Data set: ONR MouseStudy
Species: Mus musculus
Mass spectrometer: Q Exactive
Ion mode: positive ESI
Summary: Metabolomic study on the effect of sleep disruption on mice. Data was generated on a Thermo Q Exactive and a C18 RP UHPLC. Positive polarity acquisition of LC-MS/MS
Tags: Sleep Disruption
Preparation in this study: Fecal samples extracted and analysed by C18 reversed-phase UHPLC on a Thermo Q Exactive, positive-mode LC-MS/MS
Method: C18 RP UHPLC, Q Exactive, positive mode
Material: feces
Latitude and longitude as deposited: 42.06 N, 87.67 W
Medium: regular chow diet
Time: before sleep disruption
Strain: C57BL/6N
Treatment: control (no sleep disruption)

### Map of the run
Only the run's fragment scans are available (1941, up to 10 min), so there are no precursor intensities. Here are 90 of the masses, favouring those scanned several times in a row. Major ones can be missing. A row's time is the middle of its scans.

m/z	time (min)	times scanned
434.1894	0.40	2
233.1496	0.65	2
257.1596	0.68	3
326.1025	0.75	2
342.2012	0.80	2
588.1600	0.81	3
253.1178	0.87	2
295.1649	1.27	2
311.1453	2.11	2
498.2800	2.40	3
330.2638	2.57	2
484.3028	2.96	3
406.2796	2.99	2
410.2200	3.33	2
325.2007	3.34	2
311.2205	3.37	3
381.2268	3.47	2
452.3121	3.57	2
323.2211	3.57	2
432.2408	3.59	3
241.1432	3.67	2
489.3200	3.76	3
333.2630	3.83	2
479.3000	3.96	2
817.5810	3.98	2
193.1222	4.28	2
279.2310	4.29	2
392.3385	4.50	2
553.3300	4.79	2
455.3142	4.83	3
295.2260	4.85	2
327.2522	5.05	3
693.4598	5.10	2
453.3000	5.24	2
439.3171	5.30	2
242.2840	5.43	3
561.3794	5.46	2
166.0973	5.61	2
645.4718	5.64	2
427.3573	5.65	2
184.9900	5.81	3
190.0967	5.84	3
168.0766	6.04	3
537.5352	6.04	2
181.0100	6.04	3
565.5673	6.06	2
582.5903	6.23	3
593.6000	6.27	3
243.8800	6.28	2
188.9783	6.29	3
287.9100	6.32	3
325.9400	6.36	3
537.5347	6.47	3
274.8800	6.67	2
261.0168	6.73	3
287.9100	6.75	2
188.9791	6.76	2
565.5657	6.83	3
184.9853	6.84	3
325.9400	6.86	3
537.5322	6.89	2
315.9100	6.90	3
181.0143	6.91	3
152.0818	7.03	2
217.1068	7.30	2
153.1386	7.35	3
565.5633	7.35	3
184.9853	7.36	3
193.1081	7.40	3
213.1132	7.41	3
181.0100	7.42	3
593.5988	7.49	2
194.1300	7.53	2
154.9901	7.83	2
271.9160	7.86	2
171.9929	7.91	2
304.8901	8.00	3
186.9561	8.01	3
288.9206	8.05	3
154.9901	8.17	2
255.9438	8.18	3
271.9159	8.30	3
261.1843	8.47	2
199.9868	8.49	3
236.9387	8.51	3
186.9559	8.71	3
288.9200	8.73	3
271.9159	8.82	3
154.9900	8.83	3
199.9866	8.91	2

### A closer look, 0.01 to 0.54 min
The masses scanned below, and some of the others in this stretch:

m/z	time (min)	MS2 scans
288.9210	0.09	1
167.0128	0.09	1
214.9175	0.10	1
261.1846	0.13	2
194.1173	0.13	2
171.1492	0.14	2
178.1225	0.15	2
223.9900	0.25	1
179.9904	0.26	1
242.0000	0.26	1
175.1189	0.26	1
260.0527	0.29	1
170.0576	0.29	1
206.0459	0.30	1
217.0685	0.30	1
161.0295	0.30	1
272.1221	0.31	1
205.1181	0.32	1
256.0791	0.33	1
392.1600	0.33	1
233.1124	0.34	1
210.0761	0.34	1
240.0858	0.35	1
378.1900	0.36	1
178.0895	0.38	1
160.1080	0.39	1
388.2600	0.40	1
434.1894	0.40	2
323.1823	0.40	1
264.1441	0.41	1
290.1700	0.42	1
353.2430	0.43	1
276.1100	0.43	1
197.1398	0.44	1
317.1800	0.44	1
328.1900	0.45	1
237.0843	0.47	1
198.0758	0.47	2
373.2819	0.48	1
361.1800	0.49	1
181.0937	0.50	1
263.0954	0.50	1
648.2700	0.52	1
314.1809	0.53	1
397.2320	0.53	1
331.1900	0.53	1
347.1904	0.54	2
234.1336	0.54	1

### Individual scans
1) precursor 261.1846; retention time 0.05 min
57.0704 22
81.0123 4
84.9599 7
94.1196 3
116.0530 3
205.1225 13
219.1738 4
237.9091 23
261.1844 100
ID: Best ion formula, uncertain: C17H25O2+. A better scan would help confirm this.

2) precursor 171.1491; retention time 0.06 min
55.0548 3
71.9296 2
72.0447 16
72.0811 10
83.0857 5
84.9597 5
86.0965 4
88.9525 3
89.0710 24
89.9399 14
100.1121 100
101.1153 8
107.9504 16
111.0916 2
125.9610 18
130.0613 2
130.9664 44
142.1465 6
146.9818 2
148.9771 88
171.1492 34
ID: Ion C9H19N2O+, likely [M+H]+ of C9H18N2O; structure open.

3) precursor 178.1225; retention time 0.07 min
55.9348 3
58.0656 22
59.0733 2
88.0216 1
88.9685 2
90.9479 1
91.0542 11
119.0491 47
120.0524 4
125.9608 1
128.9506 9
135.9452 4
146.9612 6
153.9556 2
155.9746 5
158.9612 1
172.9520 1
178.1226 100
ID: [M]+ of C11H16NO; a weak lead is trimethyl(phenacyl)azanium, C[N+](C)(C)CC(=O)c1ccccc1 or something close to it.
Ranked candidates for C11H16NO [M]+:
trimethyl(phenacyl)azanium, C[N+](C)(C)CC(=O)c1ccccc1 (44%)
none of these (56%)

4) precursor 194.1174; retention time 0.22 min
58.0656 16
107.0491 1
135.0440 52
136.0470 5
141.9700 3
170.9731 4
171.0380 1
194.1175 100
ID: Assigned ions: 135.0440 C8H7O2+, 58.0656 C3H8N+. Ion C11H16NO2+, likely [M]+ of C11H16NO2; structure open.
Ranked candidates for C11H16NO2 [M]+:
(4-carboxyphenyl)methyl-trimethylazanium, C[N+](C)(C)Cc1ccc(C(=O)O)cc1 (56%)
(3-carboxyphenyl)methyl-trimethylazanium, C[N+](C)(C)Cc1cccc(C(=O)O)c1 (6%)
none of these (38%)

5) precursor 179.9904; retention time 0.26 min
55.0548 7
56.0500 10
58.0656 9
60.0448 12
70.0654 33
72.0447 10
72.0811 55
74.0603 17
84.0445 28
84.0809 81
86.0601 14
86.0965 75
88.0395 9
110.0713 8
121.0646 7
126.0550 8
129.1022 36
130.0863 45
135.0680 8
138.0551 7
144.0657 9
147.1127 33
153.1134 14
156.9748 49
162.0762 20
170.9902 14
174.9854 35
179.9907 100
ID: No annotation.

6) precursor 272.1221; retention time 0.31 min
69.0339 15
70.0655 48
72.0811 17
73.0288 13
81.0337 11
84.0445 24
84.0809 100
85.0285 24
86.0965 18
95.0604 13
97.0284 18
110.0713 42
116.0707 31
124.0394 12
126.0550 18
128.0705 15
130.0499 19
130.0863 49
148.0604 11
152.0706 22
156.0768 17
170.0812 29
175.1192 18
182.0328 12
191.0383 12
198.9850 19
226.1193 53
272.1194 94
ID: Composition C9H19N3NaO5+; not identified further. Another ion of the same compound would help confirm this.

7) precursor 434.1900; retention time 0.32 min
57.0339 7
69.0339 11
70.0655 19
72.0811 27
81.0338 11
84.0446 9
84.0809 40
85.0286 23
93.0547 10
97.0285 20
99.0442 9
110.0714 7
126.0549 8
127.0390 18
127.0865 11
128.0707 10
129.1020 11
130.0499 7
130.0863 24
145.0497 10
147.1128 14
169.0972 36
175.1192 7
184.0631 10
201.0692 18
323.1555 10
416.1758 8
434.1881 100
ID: Candidate ion formulas, none certain: C21H28N3O7+, score 0.10. Fragments with one fitting formula: 93.0547 C3H9O3+, 85.0286 C4H5O2+, 84.0809 C5H10N+, 72.0811 C4H10N+, 70.0655 C4H8N+. Often a marker: 84.0809 (lysine or pipecolate immonium), 70.0655 (proline immonium); isomers are possible.

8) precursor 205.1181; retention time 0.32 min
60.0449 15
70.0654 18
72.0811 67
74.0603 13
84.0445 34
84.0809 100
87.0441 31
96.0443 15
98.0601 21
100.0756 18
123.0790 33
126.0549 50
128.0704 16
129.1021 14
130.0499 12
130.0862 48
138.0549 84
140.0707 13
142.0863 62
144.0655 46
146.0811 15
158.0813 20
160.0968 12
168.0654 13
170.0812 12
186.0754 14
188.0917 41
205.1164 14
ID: Best ion formula, uncertain: C8H17N2O4+.

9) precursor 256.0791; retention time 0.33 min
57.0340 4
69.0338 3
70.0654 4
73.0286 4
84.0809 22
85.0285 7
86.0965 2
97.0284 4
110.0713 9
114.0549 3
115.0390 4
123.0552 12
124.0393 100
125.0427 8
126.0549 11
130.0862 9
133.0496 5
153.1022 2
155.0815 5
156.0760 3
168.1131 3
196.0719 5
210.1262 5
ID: Composition C11H14NO6+; not identified further.

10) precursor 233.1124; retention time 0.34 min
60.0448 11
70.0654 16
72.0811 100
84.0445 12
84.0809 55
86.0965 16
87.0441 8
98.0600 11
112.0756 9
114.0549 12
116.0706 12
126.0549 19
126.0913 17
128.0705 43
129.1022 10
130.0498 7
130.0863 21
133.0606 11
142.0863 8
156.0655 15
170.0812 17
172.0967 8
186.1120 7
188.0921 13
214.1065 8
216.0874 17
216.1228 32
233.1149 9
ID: Ion C9H17N2O5+, likely [M+H]+ of C9H16N2O5; structure open.

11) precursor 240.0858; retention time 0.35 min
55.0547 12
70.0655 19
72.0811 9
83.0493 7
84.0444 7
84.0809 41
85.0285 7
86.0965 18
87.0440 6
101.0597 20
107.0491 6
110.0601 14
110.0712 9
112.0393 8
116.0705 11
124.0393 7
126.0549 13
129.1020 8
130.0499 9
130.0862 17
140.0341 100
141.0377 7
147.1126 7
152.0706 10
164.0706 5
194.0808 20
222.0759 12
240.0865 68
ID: Ion C11H14NO5+, likely [M+H]+ of C11H13NO5; structure open.

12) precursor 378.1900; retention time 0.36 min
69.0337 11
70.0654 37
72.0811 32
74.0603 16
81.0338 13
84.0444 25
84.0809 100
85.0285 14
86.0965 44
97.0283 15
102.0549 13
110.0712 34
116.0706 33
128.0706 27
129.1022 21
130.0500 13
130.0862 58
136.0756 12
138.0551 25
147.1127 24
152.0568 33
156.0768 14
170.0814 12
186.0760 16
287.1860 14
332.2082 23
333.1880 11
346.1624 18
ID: Neutral losses: CH4O to 346.1624. Fragments with one fitting formula: 116.0706 C5H10NO2+, 86.0965 C5H12N+, 84.0809 C5H10N+, 72.0811 C4H10N+, 70.0654 C4H8N+. Often a marker: 86.0965 (leucine or isoleucine immonium), 84.0809 (lysine or pipecolate immonium), 70.0654 (proline immonium); isomers are possible.

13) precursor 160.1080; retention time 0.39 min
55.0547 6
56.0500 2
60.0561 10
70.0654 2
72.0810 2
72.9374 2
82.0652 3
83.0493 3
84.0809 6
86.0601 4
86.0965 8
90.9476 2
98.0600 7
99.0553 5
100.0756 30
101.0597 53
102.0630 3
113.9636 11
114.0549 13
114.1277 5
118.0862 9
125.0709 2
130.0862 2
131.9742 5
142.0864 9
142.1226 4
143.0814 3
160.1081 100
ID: Ion C6H14N3O2+, likely [M+H]+ of C6H13N3O2; structure open.
Ranked candidates for C6H13N3O2 [M+H]+:
delta-guanidinovaleric acid, N=C(N)NCCCCC(=O)O (34%)
none of these (66%)

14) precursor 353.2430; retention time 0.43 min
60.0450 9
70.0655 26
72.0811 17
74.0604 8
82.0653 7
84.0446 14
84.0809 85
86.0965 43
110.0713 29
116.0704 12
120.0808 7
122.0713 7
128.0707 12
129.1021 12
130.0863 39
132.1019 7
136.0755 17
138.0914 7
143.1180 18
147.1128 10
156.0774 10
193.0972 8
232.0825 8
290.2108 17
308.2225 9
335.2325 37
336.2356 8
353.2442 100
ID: Ion C19H33N2O4+, likely [M+H]+ of C19H32N2O4; structure open.

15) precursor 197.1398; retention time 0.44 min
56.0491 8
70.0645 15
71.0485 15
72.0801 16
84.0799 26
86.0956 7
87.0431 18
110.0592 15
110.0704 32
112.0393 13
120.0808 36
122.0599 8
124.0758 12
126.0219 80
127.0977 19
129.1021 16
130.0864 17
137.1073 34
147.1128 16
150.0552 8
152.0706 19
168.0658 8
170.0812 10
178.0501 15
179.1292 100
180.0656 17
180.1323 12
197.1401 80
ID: Composition C9H17N4O+; not identified further.

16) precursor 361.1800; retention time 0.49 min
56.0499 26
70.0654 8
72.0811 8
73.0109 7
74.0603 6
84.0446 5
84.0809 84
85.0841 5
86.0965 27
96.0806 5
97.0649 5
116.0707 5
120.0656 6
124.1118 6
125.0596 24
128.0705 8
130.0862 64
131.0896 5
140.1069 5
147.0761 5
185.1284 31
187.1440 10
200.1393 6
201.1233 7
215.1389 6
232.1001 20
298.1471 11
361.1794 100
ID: Fragments with one fitting formula: 86.0965 C5H12N+, 84.0809 C5H10N+, 72.0811 C4H10N+, 70.0654 C4H8N+, 56.0499 C3H6N+. Often a marker: 86.0965 (leucine or isoleucine immonium), 84.0809 (lysine or pipecolate immonium); isomers are possible.

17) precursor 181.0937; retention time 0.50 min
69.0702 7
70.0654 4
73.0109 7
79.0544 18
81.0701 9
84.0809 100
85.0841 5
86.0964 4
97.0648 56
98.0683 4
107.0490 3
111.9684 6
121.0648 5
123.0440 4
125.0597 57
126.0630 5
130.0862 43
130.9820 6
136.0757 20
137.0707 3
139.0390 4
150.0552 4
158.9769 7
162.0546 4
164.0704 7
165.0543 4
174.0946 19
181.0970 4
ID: Fragments with one fitting formula: 84.0809 C5H10N+, 81.0701 C6H9+, 69.0702 C5H9+. Often a marker: 84.0809 (lysine or pipecolate immonium); isomers are possible.

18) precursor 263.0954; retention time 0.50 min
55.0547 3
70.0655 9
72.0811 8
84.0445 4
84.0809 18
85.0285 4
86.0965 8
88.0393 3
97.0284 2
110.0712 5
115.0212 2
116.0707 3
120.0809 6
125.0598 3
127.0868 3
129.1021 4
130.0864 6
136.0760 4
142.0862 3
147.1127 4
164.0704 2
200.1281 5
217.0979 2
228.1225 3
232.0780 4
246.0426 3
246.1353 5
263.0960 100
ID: Assigned ions: 84.0809 C5H10N+, 72.0811 C4H10N+, 70.0655 C4H8N+. C12H14N4OS, seen as [M+H]+; assigned to Thiochrome, CC1=C(CCO)SC2=Nc3nc(C)ncc3CN21.
Ranked candidates for C12H14N4OS [M+H]+:
Thiochrome, CC1=C(CCO)SC2=Nc3nc(C)ncc3CN21 (90%)
none of these (10%)

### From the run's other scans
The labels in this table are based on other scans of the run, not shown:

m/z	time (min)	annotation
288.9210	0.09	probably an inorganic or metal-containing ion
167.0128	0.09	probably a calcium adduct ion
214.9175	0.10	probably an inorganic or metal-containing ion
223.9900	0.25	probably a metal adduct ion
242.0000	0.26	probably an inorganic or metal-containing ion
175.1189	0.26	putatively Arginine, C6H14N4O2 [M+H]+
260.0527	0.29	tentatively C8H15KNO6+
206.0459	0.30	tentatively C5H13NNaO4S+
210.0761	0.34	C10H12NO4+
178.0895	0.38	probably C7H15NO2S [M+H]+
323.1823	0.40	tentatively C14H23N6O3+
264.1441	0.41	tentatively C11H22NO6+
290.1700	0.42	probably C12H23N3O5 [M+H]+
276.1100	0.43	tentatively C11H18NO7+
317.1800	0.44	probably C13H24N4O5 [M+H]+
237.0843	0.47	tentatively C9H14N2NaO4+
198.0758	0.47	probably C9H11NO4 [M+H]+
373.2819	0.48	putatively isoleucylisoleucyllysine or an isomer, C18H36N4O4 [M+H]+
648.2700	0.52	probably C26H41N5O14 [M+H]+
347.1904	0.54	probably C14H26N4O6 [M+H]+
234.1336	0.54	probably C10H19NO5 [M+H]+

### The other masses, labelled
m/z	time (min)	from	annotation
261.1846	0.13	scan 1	tentatively C17H25O2+
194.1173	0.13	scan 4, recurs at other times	probably C11H16NO2 [M]+ (perhaps background, or a peak's tail)
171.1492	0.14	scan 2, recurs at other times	probably C9H18N2O [M+H]+ (perhaps background, or a peak's tail)
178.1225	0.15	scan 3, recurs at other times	tentatively trimethyl(phenacyl)azanium or an isomer, C11H16NO [M]+ (perhaps background, or a peak's tail)
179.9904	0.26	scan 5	unassigned
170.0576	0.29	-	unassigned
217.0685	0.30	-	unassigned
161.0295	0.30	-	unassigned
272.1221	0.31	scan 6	probably C9H19N3NaO5+
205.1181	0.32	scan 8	tentatively C8H17N2O4+
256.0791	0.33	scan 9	C11H14NO6+
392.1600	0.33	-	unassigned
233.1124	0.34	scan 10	probably C9H16N2O5 [M+H]+
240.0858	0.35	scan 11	probably C11H13NO5 [M+H]+
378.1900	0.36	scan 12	unassigned
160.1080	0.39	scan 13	probably C6H13N3O2 [M+H]+
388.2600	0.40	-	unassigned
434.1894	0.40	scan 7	unassigned
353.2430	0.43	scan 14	probably C19H32N2O4 [M+H]+
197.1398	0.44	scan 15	C9H17N4O+
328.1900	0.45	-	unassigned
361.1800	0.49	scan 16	unassigned
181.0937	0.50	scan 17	unassigned
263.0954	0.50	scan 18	Thiochrome, C12H14N4OS [M+H]+
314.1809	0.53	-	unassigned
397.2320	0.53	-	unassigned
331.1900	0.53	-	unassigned